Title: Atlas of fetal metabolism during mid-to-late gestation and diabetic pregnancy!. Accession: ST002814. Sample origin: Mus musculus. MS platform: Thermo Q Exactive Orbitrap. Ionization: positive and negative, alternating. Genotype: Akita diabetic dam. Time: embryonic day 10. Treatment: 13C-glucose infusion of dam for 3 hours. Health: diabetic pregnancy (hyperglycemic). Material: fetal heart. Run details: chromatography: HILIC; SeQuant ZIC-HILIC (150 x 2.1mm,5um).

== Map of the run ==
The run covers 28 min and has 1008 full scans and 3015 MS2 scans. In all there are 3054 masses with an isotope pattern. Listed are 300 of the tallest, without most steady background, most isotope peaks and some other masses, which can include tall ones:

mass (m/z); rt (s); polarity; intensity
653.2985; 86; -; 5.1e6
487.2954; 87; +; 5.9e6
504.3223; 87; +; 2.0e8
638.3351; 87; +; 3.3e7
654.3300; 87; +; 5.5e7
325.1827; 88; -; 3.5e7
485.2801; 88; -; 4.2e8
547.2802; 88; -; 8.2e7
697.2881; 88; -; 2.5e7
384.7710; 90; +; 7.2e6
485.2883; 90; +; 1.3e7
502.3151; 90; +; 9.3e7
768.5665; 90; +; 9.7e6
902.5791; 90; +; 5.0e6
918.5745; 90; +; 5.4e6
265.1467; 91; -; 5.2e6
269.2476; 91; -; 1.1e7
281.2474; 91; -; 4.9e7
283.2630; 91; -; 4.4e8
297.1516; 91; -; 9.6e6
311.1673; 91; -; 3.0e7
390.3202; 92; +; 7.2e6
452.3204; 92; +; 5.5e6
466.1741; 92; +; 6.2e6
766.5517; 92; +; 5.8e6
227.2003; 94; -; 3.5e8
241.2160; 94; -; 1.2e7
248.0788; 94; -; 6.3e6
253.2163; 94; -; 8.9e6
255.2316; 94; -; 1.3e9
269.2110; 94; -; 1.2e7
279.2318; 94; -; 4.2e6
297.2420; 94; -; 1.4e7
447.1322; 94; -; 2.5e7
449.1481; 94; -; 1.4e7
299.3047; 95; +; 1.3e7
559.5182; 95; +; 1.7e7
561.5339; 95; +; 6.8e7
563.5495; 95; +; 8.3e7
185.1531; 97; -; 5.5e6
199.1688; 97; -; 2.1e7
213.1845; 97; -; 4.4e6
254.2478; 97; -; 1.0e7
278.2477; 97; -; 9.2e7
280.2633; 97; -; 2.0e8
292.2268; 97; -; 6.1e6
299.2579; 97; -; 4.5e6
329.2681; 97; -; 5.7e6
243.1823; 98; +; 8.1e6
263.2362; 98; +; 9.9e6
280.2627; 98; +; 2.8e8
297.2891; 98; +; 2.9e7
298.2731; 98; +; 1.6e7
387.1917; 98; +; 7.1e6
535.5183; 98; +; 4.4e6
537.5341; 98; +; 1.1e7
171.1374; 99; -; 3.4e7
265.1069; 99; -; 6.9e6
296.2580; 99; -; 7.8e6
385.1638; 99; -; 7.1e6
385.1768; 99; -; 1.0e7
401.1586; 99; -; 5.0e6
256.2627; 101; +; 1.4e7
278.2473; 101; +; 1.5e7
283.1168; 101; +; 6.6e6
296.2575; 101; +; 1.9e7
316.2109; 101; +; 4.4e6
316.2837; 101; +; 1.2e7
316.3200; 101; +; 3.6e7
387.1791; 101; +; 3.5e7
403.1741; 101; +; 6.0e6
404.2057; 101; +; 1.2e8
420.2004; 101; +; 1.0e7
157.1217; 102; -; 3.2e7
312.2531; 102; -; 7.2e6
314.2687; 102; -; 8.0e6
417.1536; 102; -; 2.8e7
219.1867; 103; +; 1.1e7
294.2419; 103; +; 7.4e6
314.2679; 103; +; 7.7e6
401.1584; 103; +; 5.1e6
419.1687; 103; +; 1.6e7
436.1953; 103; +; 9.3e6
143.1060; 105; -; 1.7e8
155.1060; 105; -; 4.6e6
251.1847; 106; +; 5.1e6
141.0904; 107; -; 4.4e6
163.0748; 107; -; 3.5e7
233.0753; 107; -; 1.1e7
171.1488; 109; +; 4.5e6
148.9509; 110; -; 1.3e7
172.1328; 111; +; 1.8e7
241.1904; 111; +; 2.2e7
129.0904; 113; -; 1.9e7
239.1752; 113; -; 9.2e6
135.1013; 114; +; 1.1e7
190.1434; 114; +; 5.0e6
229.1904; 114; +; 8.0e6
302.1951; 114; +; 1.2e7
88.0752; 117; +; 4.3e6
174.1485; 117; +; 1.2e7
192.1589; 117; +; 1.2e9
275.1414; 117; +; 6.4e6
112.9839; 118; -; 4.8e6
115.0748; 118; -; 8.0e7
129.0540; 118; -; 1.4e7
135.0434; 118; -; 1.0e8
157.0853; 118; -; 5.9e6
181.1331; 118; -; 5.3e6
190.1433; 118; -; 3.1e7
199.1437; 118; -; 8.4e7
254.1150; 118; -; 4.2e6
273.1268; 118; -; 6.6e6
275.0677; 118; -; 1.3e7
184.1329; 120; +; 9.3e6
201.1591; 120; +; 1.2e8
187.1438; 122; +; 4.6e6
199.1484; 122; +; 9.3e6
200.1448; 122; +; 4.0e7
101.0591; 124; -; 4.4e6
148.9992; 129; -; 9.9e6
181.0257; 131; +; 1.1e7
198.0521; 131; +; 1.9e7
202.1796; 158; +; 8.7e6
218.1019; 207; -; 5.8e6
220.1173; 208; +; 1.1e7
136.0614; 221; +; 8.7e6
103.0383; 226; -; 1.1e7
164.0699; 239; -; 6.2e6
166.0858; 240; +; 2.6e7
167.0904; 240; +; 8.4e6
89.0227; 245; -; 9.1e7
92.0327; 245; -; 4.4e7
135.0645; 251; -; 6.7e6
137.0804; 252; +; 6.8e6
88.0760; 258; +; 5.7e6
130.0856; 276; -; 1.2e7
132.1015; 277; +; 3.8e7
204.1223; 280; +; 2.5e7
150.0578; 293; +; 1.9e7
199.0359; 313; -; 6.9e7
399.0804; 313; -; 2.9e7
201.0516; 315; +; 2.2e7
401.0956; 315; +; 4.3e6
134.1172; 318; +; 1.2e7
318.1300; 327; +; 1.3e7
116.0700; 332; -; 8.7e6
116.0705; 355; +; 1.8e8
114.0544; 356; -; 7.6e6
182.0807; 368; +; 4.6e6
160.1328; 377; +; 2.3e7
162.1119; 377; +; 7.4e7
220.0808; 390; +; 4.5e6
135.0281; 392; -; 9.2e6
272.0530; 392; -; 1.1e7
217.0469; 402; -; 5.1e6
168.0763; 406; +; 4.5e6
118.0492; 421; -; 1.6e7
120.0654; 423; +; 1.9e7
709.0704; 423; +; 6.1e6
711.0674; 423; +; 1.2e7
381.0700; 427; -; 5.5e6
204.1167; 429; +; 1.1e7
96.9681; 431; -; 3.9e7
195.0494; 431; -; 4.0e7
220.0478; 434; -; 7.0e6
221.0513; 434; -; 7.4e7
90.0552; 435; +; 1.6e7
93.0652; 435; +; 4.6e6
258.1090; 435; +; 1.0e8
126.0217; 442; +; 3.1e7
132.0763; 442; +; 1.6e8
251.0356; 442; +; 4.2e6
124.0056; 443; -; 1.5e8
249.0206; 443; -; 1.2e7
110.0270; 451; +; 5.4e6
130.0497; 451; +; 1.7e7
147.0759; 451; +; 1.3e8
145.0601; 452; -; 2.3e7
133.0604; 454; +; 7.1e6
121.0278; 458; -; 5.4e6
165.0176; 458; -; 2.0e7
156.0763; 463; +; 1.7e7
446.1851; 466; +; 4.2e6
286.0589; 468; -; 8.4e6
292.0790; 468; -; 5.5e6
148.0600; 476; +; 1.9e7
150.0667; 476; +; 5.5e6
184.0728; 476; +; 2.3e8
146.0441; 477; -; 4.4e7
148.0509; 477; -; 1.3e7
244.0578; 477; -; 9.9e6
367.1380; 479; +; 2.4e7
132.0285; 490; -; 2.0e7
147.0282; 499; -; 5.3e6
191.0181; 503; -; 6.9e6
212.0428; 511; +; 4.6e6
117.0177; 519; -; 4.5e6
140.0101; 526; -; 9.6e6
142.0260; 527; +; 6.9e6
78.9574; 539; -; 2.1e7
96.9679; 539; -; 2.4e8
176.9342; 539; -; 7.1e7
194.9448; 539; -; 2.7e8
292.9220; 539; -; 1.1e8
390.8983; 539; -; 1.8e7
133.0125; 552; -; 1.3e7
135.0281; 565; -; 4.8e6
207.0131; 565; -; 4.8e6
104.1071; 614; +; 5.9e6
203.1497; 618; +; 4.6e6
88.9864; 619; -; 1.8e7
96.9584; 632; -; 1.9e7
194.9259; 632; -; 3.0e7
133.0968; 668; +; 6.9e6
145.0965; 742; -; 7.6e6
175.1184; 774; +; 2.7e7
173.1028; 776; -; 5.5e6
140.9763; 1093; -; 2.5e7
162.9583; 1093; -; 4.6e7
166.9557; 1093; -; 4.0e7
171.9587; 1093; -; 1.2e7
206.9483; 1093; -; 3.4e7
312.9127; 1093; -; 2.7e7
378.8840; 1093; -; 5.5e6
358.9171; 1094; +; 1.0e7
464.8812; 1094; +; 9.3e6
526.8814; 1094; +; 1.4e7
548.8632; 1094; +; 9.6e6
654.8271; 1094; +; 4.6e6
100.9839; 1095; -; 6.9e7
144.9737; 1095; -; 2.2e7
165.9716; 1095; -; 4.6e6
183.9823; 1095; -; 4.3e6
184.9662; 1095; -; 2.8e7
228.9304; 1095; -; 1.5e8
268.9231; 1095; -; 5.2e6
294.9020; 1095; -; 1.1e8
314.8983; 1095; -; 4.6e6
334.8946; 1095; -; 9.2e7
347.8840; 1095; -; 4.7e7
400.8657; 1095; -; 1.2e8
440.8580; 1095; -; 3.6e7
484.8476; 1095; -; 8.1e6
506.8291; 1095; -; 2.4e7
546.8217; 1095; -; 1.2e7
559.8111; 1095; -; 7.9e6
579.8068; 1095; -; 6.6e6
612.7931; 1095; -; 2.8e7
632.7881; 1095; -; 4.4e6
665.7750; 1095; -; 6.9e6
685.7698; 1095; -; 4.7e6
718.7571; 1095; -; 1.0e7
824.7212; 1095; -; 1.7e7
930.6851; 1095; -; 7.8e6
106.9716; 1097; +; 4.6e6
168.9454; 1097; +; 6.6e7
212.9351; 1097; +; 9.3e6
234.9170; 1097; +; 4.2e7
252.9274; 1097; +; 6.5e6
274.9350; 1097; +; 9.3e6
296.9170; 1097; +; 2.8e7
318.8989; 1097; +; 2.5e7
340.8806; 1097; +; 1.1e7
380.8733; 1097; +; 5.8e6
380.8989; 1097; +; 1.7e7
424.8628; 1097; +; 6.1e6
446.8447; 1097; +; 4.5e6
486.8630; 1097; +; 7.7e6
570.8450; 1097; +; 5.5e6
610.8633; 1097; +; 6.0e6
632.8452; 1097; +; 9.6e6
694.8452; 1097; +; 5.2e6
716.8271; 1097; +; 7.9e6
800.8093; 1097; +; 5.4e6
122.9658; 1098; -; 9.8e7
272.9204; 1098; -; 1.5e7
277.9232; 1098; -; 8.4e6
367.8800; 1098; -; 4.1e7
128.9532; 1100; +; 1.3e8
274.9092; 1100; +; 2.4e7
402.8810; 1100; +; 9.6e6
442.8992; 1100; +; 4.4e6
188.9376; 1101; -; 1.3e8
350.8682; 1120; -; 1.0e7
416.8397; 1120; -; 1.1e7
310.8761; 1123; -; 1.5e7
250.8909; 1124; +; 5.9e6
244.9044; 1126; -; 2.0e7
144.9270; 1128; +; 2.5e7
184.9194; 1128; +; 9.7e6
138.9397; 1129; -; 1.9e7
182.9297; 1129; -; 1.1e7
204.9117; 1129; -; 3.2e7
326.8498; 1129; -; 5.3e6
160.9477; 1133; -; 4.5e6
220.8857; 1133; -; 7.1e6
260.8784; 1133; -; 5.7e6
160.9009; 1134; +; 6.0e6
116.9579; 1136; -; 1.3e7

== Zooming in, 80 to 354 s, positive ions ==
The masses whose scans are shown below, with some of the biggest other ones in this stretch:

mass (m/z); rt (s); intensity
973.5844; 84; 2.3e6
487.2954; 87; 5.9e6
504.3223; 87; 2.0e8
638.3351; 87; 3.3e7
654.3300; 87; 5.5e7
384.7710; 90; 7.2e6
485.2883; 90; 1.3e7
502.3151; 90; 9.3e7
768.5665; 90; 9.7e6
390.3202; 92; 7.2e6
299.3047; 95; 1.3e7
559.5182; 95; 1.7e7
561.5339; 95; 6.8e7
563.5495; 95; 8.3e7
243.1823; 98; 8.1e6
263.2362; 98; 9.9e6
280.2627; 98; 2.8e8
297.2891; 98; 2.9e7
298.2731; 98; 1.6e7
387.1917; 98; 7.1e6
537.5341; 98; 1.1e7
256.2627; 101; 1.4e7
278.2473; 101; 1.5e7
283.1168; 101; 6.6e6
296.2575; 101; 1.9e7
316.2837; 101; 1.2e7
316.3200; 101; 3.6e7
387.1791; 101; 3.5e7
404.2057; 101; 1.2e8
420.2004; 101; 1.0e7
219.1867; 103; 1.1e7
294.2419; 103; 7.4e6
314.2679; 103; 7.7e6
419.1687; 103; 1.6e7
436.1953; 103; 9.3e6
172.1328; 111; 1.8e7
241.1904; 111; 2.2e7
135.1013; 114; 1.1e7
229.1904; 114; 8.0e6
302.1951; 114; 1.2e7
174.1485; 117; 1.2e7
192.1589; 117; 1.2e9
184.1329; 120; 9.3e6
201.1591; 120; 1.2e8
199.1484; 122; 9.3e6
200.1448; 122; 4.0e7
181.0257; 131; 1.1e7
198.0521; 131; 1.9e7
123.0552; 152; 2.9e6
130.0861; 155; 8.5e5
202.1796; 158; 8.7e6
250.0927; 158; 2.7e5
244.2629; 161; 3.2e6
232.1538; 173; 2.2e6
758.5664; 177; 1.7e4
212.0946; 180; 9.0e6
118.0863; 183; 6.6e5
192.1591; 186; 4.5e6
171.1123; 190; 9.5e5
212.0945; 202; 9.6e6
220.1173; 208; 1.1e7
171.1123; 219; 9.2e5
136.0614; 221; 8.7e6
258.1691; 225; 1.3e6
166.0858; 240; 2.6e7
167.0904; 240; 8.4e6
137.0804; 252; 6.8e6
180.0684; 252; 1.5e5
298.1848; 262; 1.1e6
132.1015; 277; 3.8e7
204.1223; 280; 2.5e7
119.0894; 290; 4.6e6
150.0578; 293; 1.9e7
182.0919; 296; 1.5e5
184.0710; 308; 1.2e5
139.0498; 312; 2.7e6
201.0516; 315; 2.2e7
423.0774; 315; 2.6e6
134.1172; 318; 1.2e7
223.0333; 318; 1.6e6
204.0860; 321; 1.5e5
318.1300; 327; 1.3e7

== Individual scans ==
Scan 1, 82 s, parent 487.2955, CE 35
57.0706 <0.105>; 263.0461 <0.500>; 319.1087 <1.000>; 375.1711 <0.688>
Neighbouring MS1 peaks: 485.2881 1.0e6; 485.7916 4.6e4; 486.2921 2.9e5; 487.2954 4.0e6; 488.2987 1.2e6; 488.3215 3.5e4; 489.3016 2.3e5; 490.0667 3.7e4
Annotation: Tentatively CC(C)(C)c1cc2c(c(C(C)(C)C)c1)OP(=O)(O)Oc1c(cc(C(C)(C)C)cc1C(C)(C)C)C2 (C29H43O4P, [M+H]+). Confidence 0.53.
Assigned peaks: 57.0706 C4H9+; 263.0461 C13H12O4P+; 319.1087 C17H20O4P+; 375.1711 C21H28O4P+
Ranked candidates for C29H43O4P [M+H]+: CC(C)(C)c1cc2c(c(C(C)(C)C)c1)OP(=O)(O)Oc1c(cc(C(C)(C)C)cc1C(C)(C)C)C2 0.53; CC(C)(C)c1ccc2c(C(C)(C)C)c1Cc1c(C(C)(C)C)ccc(c1C(C)(C)C)OP(=O)(O)O2 0.04; COP1(=O)Oc2c(cc(C(C)(C)C)cc2C(C)(C)C)-c2cc(C(C)(C)C)cc(C(C)(C)C)c2O1 0.04; CC(C)(C)c1cc2c(c(C(C)(C)C)c1)Cc1c(cc(C(C)(C)C)cc1C(C)(C)C)OP(=O)(O)O2 0.04; other 0.35

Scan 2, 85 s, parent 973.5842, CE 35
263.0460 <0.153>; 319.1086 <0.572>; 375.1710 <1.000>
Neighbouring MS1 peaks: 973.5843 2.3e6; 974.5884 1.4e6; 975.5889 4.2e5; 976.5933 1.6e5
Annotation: Elutes with scan 1, and together they fit one molecule, C29H43O4P, as [M+H]+ there and [2M+H]+ here. So this ion is probably C58H87O8P2+.
Assigned peaks: 263.0460 C13H12O4P+

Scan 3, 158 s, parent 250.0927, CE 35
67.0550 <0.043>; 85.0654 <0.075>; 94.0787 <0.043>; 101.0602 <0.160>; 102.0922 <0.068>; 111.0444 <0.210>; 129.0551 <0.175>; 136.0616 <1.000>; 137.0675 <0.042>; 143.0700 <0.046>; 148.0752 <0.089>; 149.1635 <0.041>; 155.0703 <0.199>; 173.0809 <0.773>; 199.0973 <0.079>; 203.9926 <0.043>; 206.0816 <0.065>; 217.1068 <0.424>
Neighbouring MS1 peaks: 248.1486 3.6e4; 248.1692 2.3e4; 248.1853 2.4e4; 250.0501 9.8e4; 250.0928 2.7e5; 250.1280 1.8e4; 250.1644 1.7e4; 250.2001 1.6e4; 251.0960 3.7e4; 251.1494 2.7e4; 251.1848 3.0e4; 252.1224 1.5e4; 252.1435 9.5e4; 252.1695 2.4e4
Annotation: The ion is C10H12N5O3+. Another ion of the same compound would help confirm this. Confidence 0.91.
Assigned peaks: 67.0550 C5H7+; 85.0654 C5H9O+; 101.0602 C5H9O2+; 111.0444 C6H7O2+; 129.0551 C6H9O3+; 136.0616 C5H6N5+

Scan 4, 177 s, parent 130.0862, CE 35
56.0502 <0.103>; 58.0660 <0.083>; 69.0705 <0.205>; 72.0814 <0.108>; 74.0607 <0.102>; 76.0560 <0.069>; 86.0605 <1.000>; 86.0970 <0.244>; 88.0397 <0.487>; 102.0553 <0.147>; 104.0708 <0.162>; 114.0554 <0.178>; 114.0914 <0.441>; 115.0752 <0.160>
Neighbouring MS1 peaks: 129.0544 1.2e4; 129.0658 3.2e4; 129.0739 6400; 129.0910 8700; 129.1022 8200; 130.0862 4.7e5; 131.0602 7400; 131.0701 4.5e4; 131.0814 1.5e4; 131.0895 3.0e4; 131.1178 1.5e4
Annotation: The ion is C6H12NO2+. Confidence 0.99.
Assigned peaks: 56.0502 C3H6N+ (C3H6O2 lost); 58.0660 C3H8N+ (C3H4O2 lost); 69.0705 C5H9+ (CH3NO2 lost); 72.0814 C4H10N+ (C2H2O2 lost); 74.0607 C3H8NO+ (C3H4O lost); 86.0605 C4H8NO+ (C2H4O lost); 86.0970 C5H12N+ (CO2 lost); 88.0397 C3H6NO2+ (C3H6 lost); 102.0553 C4H8NO2+ (C2H4 lost); 104.0708 C4H10NO2+ (C2H2 lost); 114.0554 C5H8NO2+ (CH4 lost)

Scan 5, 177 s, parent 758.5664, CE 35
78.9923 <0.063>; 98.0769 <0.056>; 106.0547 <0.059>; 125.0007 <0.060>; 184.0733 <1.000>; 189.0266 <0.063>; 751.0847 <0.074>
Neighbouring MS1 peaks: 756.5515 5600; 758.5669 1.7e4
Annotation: Lipid: PC 34:2 (C42H80NO8P, [M+H]+).
Assigned peaks: 125.0007 C2H6O4P+; 184.0733 C5H15NO4P+

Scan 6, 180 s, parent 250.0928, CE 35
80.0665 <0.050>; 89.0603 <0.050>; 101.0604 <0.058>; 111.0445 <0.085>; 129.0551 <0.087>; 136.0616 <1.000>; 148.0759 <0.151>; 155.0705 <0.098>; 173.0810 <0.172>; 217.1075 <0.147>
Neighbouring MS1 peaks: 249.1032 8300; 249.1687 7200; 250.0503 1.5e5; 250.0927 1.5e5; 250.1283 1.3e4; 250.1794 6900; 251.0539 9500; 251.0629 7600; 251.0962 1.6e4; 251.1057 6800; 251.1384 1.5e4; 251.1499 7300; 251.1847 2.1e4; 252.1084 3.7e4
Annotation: The ion is C10H12N5O3+. Another ion of the same compound would help confirm this. Confidence 0.98.
Assigned peaks: 89.0603 C4H9O2+; 101.0604 C5H9O2+; 111.0445 C6H7O2+; 129.0551 C6H9O3+; 136.0616 C5H6N5+

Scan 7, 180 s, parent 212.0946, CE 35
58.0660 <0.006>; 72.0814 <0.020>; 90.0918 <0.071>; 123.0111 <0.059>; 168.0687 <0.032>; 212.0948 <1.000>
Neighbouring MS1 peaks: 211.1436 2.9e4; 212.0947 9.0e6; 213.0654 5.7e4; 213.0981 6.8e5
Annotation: The ion is C7H18NO4S+. Confidence 1.00.
Assigned peaks: 58.0660 C3H8N+; 72.0814 C4H10N+; 90.0918 C4H12NO+; 123.0111 C3H7O3S+ (C4H11NO lost); 168.0687 C5H14NO3S+ (C2H4O lost); 212.0948 C7H18NO4S+ precursor

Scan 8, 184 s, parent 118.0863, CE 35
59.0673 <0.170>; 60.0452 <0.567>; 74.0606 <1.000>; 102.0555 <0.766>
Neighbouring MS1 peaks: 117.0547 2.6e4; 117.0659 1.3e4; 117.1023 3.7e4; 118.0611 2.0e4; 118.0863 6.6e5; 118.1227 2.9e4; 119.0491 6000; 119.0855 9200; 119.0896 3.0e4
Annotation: The ion is C5H12NO2+. Confidence 0.98.
Assigned peaks: 60.0452 C2H6NO+ (C3H6O lost); 74.0606 C3H8NO+ (C2H4O lost); 102.0555 C4H8NO2+ (CH4 lost)

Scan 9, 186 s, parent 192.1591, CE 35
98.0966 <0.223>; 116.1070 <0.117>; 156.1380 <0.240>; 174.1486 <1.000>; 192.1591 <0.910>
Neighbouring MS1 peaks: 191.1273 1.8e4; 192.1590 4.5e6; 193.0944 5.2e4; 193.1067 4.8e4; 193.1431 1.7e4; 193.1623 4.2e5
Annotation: Neutral formula C9H21NO3 ([M+H]+); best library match Triisopropanolamine, SMILES CC(O)CN(CC(C)O)CC(C)O.
Assigned peaks: 98.0966 C6H12N+; 116.1070 C6H14NO+ (C3H8O2 lost); 156.1380 C9H18NO+ (2 H2O lost); 174.1486 C9H20NO2+ (H2O lost); 192.1591 C9H22NO3+ precursor

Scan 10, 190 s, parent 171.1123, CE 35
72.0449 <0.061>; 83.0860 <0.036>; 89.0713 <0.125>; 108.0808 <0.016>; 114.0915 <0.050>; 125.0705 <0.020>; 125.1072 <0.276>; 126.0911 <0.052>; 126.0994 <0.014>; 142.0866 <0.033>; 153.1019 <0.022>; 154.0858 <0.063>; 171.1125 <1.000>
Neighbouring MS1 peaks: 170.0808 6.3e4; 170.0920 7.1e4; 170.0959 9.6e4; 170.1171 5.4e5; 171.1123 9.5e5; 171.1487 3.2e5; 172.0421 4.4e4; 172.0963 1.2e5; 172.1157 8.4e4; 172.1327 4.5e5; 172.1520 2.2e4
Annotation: The ion is C8H15N2O2+. Confidence 0.99.
Assigned peaks: 72.0449 C3H6NO+ (C5H9NO lost); 83.0860 C6H11+ (C2H4N2O2 lost); 89.0713 C3H9N2O+ (C5H6O lost); 108.0808 C7H10N+ (CH5NO2 lost); 114.0915 C6H12NO+ (C2H3NO lost); 125.0705 C6H9N2O+ (C2H6O lost); 125.1072 C7H13N2+ (CH2O2 lost); 126.0911 C7H12NO+ (CH3NO lost); 142.0866 C7H12NO2+ (CH3N lost); 153.1019 C8H13N2O+ (H2O lost); 154.0858 C8H12NO2+ (NH3 lost); 171.1125 C8H15N2O2+ precursor
Ranked candidates for C8H14N2O2 [M+H]+: 1,5-diazecane-2,6-dione, O=C1CCCCNC(=O)CCN1 0.10; other 0.90

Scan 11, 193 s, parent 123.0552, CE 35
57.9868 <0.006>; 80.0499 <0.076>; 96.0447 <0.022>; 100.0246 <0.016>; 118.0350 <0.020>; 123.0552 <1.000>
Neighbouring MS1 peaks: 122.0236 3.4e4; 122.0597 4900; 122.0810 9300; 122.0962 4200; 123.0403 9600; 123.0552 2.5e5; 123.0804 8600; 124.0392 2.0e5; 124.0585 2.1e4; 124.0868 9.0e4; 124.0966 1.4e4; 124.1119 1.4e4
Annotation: Nicotinamide, NC(=O)c1cccnc1; C6H6N2O, [M+H]+. No standard was run. Confidence 0.90.
Assigned peaks: 80.0499 C5H6N+ (HNCO lost); 96.0447 C5H6NO+ (HCN lost); 123.0552 C6H7N2O+ precursor
Ranked candidates for C6H6N2O [M+H]+: Nicotinamide, NC(=O)c1cccnc1 0.90; Isonicotinamide, NC(=O)c1ccncc1 0.04; other 0.06

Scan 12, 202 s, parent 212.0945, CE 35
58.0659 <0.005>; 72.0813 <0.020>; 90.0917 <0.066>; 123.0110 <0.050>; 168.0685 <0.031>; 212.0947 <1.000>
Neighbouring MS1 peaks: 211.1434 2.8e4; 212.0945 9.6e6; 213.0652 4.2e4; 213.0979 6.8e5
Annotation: The ion is C7H18NO4S+. Confidence 1.00.
Assigned peaks: 58.0659 C3H8N+; 72.0813 C4H10N+; 90.0917 C4H12NO+; 123.0110 C3H7O3S+ (C4H11NO lost); 168.0685 C5H14NO3S+ (C2H4O lost); 212.0947 C7H18NO4S+ precursor

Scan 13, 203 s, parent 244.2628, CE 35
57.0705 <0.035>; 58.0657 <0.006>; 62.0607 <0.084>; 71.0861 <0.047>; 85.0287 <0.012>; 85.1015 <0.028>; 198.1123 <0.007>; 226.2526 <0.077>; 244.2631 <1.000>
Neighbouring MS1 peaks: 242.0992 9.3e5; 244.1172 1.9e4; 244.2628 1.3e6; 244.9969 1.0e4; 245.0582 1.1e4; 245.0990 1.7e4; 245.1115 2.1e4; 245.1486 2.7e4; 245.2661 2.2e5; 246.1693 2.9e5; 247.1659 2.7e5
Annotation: Ion C15H34NO+, likely [M+H]+ of C15H33NO; structure open. Confidence 0.94.
Assigned peaks: 57.0705 C4H9+; 58.0657 C3H8N+; 62.0607 C2H8NO+; 71.0861 C5H11+; 85.1015 C6H13+; 226.2526 C15H32N+ (H2O lost); 244.2631 C15H34NO+ precursor
Ranked candidates for C15H33NO [M+H]+: 2-(tridecan-2-ylamino)ethanol, CCCCCCCCCCCC(C)NCCO 0.15; other 0.85

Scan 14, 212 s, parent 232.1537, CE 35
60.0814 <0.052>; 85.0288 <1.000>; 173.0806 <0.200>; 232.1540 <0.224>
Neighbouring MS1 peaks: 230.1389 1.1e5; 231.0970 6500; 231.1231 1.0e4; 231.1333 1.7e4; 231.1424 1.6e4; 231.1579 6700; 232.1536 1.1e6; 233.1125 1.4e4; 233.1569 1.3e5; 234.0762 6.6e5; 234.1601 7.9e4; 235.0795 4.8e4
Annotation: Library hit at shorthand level: CAR 4:0 | C11H22NO4 | [M]+. Branching and the place of the chain on the backbone are not determined.
Assigned peaks: 60.0814 C3H10N+; 85.0288 C4H5O2+; 173.0806 C8H13O4+ (C3H9N lost); 232.1540 C11H22NO4+ precursor

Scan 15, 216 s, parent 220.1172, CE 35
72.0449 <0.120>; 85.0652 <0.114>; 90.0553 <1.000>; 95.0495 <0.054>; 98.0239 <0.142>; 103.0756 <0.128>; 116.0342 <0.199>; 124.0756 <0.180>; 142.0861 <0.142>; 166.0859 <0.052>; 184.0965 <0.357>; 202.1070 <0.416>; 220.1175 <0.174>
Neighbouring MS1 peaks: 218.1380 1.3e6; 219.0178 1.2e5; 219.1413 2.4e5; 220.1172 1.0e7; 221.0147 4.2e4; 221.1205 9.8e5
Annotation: C9H17NO5, seen as [M+H]+. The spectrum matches pantothenic acid, CC(C)(CO)C(O)C(=O)NCCC(=O)O (MSI level 2). Isomers are not excluded.
Assigned peaks: 72.0449 C3H6NO+; 85.0652 C5H9O+; 90.0553 C3H8NO2+; 95.0495 C6H7O+; 98.0239 C4H4NO2+; 103.0756 C5H11O2+ (*C(O)C(C)(C)CO); 116.0342 C4H6NO3+ (*C(=O)NCCC(=O)O); 124.0756 C7H10NO+; 142.0861 C7H12NO2+ (C2H6O3 lost); 166.0859 C9H12NO2+ (3 H2O lost); 184.0965 C9H14NO3+ (2 H2O lost); 202.1070 C9H16NO4+ (H2O lost); 220.1175 C9H18NO5+ precursor

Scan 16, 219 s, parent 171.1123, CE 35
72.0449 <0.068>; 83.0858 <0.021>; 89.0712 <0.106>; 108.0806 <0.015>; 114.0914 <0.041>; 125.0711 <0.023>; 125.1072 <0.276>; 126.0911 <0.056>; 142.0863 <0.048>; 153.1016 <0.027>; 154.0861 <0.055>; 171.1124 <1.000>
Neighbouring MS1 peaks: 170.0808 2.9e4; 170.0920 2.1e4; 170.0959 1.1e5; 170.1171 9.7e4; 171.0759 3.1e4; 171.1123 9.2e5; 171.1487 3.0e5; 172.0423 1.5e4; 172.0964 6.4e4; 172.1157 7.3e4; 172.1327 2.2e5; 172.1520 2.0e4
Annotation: The ion is C8H15N2O2+. Confidence 0.99.
Assigned peaks: 72.0449 C3H6NO+ (C5H9NO lost); 83.0858 C6H11+ (C2H4N2O2 lost); 89.0712 C3H9N2O+ (C5H6O lost); 108.0806 C7H10N+ (CH5NO2 lost); 114.0914 C6H12NO+ (C2H3NO lost); 125.0711 C6H9N2O+ (C2H6O lost); 125.1072 C7H13N2+ (CH2O2 lost); 126.0911 C7H12NO+ (CH3NO lost); 142.0863 C7H12NO2+ (CH3N lost); 153.1016 C8H13N2O+ (H2O lost); 154.0861 C8H12NO2+ (NH3 lost); 171.1124 C8H15N2O2+ precursor
Ranked candidates for C8H14N2O2 [M+H]+: 1,5-diazecane-2,6-dione, O=C1CCCCNC(=O)CCN1 0.10; other 0.90

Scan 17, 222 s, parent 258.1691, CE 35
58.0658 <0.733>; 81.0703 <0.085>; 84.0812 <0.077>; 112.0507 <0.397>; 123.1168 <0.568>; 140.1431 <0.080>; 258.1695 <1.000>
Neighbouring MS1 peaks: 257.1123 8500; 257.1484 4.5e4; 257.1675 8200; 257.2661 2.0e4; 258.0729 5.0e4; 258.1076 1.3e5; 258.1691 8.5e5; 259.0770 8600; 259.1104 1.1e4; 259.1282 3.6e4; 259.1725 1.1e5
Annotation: Ion formula probably C13H24NO4+. Confidence 0.50.
Assigned peaks: 58.0658 C3H8N+; 81.0703 C6H9+; 84.0812 C5H10N+; 123.1168 C9H15+; 140.1431 C9H18N+; 258.1695 C13H24NO4+ precursor
Ranked candidates for C13H23NO4 [M+H]+: 4-oxo-4-(2,2,6,6-tetramethylpiperidin-4-yl)oxybutanoic acid, CC1(C)CC(OC(=O)CCC(=O)O)CC(C)(C)N1 0.43; other 0.57

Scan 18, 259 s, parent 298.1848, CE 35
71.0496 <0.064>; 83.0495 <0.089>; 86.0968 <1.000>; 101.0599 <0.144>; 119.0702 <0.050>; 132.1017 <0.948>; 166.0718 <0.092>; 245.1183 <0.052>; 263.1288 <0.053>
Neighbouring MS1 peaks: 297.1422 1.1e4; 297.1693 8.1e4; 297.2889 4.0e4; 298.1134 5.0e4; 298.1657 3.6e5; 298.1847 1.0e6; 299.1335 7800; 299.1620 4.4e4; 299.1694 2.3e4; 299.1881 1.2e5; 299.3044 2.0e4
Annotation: Level 4: C12H28NO7+.
Assigned peaks: 71.0496 C4H7O+; 83.0495 C5H7O+; 101.0599 C5H9O2+; 119.0702 C5H11O3+; 166.0718 C5H12NO5+

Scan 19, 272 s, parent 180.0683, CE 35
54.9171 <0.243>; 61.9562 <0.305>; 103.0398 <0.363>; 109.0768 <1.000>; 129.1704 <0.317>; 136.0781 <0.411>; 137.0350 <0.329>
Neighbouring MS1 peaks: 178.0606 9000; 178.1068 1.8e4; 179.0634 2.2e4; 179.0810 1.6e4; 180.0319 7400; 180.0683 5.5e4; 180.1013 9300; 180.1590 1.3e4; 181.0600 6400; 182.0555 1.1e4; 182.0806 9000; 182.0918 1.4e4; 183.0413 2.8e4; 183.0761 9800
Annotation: Neutral losses: CO2 to 136.0781. Low-mass fragments fit 103.0398 C4H7O3+.

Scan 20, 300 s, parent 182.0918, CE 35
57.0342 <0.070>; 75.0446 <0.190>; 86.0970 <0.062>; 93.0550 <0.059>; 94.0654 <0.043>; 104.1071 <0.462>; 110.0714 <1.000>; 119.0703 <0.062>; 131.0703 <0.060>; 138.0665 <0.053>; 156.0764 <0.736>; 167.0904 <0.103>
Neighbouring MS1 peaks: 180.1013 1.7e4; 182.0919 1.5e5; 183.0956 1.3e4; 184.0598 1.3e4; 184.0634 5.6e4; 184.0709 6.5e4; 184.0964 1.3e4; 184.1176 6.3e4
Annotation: Ion formula probably C8H12N3O2+. Confidence 0.56.
Assigned peaks: 57.0342 C3H5O+; 75.0446 C3H7O2+; 86.0970 C5H12N+ (C3N2O2 lost); 94.0654 C6H8N+ (C2H4N2O2 lost); 110.0714 C5H8N3+ (C3H4O2 lost); 138.0665 C6H8N3O+ (C2H4O lost); 156.0764 C6H10N3O2+ (C2H2 lost)

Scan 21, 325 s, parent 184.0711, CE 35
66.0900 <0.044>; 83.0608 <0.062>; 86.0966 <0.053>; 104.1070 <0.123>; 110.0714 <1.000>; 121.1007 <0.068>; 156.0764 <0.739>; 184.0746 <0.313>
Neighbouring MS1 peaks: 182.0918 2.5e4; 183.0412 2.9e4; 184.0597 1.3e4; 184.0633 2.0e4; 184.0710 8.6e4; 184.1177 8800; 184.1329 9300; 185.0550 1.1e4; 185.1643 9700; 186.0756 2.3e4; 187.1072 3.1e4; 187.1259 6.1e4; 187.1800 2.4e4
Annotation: [M+H]+ of C7H9N3O3, probably 2-formamido-3-(1H-imidazol-5-yl)propanoic acid, O=CNC(Cc1cnc[nH]1)C(=O)O. Confidence 0.73. Likely class: Carboxylic acids and derivatives.
Assigned peaks: 83.0608 C4H7N2+ (*Cc1cnc[nH]1); 110.0714 C5H8N3+ histidine immonium; 156.0764 C6H10N3O2+ (CO lost)
Ranked candidates for C7H9N3O3 [M+H]+: 2-formamido-3-(1H-imidazol-5-yl)propanoic acid, O=CNC(Cc1cnc[nH]1)C(=O)O 0.73; other 0.27

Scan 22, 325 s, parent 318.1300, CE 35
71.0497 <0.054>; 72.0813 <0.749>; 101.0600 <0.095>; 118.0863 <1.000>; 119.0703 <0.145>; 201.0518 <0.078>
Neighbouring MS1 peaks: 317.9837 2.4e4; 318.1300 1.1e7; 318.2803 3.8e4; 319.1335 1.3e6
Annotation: Ranked ion formulas (unconfirmed): C10H25NO8P+, score 0.77; C15H21NNaO5+, score 0.11. The first would be C10H24NO8P as [M+H]+. Under C10H25NO8P+: assigned ions: 201.0518 C5H14O6P+, 119.0703 C5H11O3+, 118.0863 C5H12NO2+, 101.0600 C5H9O2+, 72.0813 C4H10N+, 71.0497 C4H7O+.

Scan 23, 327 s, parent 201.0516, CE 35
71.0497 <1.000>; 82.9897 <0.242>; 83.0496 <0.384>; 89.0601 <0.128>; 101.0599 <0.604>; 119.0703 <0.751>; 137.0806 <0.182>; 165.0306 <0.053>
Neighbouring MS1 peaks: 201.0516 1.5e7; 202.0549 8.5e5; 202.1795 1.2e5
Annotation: [M+H]+ of C5H13O6P, probably OCC(CO)(CO)COP(O)O. Confidence 0.72.
Assigned peaks: 71.0497 C4H7O+; 82.9897 H4O3P+; 83.0496 C5H7O+; 89.0601 C4H9O2+; 101.0599 C5H9O2+; 119.0703 C5H11O3+ (*CC(CO)(CO)CO); 165.0306 C5H10O4P+ (2 H2O lost)
Ranked candidates for C5H13O6P [M+H]+: OCC(CO)(CO)COP(O)O 0.72; other 0.28

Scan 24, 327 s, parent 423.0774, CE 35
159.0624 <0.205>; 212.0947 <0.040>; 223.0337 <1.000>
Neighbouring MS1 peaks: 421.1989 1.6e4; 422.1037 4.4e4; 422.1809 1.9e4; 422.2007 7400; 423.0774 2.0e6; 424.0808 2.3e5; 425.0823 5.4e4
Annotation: Appears at about the same time as scan 23, and together they fit one molecule, C5H13O6P, as [M+H]+ there and [2M+Na]+ here. Tentatively OCC(CO)(CO)COP(O)O (C5H13O6P, [2M+Na]+). Another ion of the same compound would help confirm this. Confidence 0.67.
Assigned peaks: 159.0624 C5H12NaO4+; 223.0337 C5H13NaO6P+

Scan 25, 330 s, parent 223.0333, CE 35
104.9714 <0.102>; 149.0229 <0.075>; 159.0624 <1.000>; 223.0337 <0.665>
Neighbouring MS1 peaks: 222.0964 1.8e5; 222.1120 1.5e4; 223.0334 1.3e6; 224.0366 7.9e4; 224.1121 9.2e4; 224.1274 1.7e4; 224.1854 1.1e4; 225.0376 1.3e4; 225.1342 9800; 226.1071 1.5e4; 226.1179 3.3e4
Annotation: Comes out with scan 23, and together they fit one molecule, C5H13O6P, as [M+H]+ there and [M+Na]+ here. So this ion is probably C5H13NaO6P+.

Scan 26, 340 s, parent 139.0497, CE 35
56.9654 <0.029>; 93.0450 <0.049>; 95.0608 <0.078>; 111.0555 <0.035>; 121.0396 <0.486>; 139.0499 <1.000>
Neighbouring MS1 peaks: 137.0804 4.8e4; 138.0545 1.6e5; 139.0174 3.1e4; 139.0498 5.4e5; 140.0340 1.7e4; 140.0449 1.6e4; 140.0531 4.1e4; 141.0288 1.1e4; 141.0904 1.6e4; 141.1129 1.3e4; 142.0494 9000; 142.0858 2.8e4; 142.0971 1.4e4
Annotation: [M+H]+ of C6H6N2O2; probably Urocanic acid, O=C(O)C=Cc1cnc[nH]1 or a near isomer. Confidence 0.75.
Assigned peaks: 93.0450 C5H5N2+ (CH2O2 lost); 95.0608 C5H7N2+ (CO2 lost); 111.0555 C5H7N2O+ (CO lost); 121.0396 C6H5N2O+ (H2O lost); 139.0499 C6H7N2O2+ precursor
Ranked candidates for C6H6N2O2 [M+H]+: Urocanic acid, O=C(O)C=Cc1cnc[nH]1 0.46; other 0.54

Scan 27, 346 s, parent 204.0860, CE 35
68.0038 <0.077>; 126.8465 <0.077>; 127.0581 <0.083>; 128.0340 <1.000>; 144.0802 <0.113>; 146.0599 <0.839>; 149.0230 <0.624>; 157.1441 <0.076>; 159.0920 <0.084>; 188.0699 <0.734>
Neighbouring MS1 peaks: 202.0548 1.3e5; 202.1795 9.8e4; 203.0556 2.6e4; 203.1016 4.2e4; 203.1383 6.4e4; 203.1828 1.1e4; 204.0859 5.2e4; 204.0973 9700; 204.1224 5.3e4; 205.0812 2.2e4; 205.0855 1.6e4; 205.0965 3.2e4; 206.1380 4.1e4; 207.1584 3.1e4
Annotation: The ion is C8H14NO5+. Another ion of the same compound would help confirm this. Some main peaks are unassigned, so the spectrum may be mixed. The spectrum may be mixed.

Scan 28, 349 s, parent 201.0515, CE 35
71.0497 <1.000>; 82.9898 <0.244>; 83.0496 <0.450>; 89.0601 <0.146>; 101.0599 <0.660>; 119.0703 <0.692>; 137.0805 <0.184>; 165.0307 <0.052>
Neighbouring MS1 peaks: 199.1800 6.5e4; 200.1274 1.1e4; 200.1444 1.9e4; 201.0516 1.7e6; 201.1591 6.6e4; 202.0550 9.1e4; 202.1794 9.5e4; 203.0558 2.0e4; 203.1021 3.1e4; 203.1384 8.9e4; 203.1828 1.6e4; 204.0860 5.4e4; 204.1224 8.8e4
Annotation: [M+H]+ of C5H13O6P, probably OCC(CO)(CO)COP(O)O. Confidence 0.72.
Assigned peaks: 71.0497 C4H7O+; 82.9898 H4O3P+; 83.0496 C5H7O+; 89.0601 C4H9O2+; 101.0599 C5H9O2+; 119.0703 C5H11O3+ (*CC(CO)(CO)CO); 165.0307 C5H10O4P+ (2 H2O lost)
Ranked candidates for C5H13O6P [M+H]+: OCC(CO)(CO)COP(O)O 0.72; other 0.28

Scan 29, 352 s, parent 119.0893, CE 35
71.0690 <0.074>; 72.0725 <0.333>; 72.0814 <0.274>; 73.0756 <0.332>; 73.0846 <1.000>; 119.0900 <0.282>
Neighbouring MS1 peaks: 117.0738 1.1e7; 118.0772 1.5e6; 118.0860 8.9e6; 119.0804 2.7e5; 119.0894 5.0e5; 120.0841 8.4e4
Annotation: The ion is C5H12NO2+. What was isolated is the M+1 isotope of that ion.

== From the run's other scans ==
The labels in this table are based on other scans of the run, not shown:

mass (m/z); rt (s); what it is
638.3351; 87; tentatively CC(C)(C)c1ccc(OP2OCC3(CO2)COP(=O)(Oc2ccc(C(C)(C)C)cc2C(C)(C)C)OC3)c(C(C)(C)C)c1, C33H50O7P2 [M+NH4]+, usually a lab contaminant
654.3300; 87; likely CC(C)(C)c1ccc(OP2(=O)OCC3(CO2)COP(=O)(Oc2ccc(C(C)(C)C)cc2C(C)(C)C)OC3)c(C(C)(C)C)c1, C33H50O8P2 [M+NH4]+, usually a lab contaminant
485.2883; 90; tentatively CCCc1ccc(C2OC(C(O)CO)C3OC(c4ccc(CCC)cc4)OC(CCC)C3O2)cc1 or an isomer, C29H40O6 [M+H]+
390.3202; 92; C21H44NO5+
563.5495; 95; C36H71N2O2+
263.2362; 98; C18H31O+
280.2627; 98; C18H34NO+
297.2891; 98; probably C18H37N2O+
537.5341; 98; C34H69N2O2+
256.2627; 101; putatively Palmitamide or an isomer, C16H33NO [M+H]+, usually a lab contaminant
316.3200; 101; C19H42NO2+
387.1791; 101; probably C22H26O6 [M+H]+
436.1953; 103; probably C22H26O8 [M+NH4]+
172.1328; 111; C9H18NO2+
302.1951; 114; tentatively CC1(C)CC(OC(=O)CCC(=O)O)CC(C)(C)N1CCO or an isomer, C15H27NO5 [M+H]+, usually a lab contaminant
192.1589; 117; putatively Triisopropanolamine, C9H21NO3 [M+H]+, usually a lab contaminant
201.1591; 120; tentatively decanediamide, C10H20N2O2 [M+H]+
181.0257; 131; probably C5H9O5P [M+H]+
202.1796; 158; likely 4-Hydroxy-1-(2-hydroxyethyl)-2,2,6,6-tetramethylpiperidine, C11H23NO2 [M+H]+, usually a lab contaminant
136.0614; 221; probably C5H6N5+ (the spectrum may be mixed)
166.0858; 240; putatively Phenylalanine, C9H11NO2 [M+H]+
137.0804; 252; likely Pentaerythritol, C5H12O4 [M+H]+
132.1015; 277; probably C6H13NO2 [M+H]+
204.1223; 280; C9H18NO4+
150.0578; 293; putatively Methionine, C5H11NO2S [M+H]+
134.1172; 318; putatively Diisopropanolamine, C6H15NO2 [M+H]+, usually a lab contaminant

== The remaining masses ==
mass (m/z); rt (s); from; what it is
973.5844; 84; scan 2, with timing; probably [2M+H]+ of the molecule that gives 487.2954 (C29H43O4P), usually a lab contaminant
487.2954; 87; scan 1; tentatively CC(C)(C)c1cc2c(c(C(C)(C)C)c1)OP(=O)(O)Oc1c(cc(C(C)(C)C)cc1C(C)(C)C)C2, C29H43O4P [M+H]+, usually a lab contaminant
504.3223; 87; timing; probably [M+NH4]+ of the molecule that gives 487.2954 (C29H43O4P), usually a lab contaminant
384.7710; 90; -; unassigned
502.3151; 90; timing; probably [M+NH4]+ of the molecule that gives 485.2883 (C29H40O6)
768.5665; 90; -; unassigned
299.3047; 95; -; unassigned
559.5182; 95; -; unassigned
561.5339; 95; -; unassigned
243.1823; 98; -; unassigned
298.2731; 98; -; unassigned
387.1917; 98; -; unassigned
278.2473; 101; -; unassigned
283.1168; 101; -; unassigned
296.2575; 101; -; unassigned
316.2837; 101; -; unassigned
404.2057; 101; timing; probably [M+NH4]+ of the molecule that gives 387.1791 (C22H26O6)
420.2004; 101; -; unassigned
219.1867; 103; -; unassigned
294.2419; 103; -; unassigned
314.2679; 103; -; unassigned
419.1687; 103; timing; probably [M+H]+ of the molecule that gives 436.1953 (C22H26O8)
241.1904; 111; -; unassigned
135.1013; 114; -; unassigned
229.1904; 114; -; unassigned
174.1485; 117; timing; probably [M+H-H2O]+ of the molecule that gives 192.1589 (putatively Triisopropanolamine), usually a lab contaminant
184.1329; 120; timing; probably [M+H-NH3]+ of the molecule that gives 201.1591 (tentatively decanediamide)
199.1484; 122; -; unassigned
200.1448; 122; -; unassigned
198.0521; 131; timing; probably [M+NH4]+ of the molecule that gives 181.0257 (C5H9O5P)
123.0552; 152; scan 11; Nicotinamide, C6H6N2O [M+H]+
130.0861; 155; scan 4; C6H12NO2+
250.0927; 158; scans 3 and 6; probably C10H12N5O3+
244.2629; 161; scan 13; probably C15H33NO [M+H]+
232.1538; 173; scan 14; putatively CAR 4:0, C11H22NO4 [M]+
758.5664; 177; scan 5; PC 34:2, C42H80NO8P [M+H]+
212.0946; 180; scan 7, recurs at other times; C7H18NO4S+ (perhaps background, or a peak's tail)
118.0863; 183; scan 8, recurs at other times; C5H12NO2+ (perhaps background, or a peak's tail)
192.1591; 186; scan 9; putatively Triisopropanolamine, C9H21NO3 [M+H]+, usually a lab contaminant
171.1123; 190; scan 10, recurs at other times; C8H15N2O2+ (perhaps background, or a peak's tail)
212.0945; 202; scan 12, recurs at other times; C7H18NO4S+ (perhaps background, or a peak's tail)
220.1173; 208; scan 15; putatively pantothenic acid, C9H17NO5 [M+H]+
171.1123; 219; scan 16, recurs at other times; C8H15N2O2+ (perhaps background, or a peak's tail)
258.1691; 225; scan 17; tentatively C13H24NO4+
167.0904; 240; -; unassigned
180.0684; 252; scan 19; unassigned
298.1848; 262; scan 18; C12H28NO7+
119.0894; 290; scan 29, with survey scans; probably an isotope peak of 118.0861
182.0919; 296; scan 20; tentatively C8H12N3O2+
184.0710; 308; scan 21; likely 2-formamido-3-(1H-imidazol-5-yl)propanoic acid, C7H9N3O3 [M+H]+
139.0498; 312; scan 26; likely Urocanic acid or an isomer, C6H6N2O2 [M+H]+
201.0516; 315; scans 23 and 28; likely OCC(CO)(CO)COP(O)O, C5H13O6P [M+H]+, usually a lab contaminant
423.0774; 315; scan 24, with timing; probably [2M+Na]+ of the molecule that gives 201.0516 (likely OCC(CO)(CO)COP(O)O), usually a lab contaminant
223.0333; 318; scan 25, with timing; probably [M+Na]+ of the molecule that gives 201.0516 (likely OCC(CO)(CO)COP(O)O), usually a lab contaminant
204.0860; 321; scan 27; probably C8H14NO5+ (the spectrum may be mixed)
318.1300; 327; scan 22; unassigned

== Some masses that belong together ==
- At 87 s, 3 masses probably come from one molecule, tentatively CC(C)(C)c1cc2c(c(C(C)(C)C)c1)OP(=O)(O)Oc1c(cc(C(C)(C)C)cc1C(C)(C)C)C2 (C29H43O4P), usually a lab contaminant: 487.2954 [M+H]+, 504.3223 [M+NH4]+ and 973.5844 [2M+H]+.
- At 90 s, 2 masses probably come from one molecule, tentatively CCCc1ccc(C2OC(C(O)CO)C3OC(c4ccc(CCC)cc4)OC(CCC)C3O2)cc1 or an isomer (C29H40O6): 485.2883 [M+H]+ and 502.3151 [M+NH4]+.
- At 101 s, 2 masses probably come from one molecule, C22H26O6: 387.1791 [M+H]+ and 404.2057 [M+NH4]+.
- At 103 s, 2 masses probably come from one molecule, C22H26O8: 436.1953 [M+NH4]+ and 419.1687 [M+H]+.
- At 117 s, 2 masses probably come from one molecule, putatively Triisopropanolamine (C9H21NO3), usually a lab contaminant: 192.1589 [M+H]+ and 174.1485 [M+H-H2O]+.
- At 120 s, 2 masses probably come from one molecule, tentatively decanediamide (C10H20N2O2): 201.1591 [M+H]+ and 184.1329 [M+H-NH3]+.
- At 131 s, 2 masses probably come from one molecule, C5H9O5P: 181.0257 [M+H]+ and 198.0521 [M+NH4]+.
- At 315 s, 3 masses probably come from one molecule, likely OCC(CO)(CO)COP(O)O (C5H13O6P), usually a lab contaminant: 201.0516 [M+H]+, 223.0333 [M+Na]+ and 423.0774 [2M+Na]+.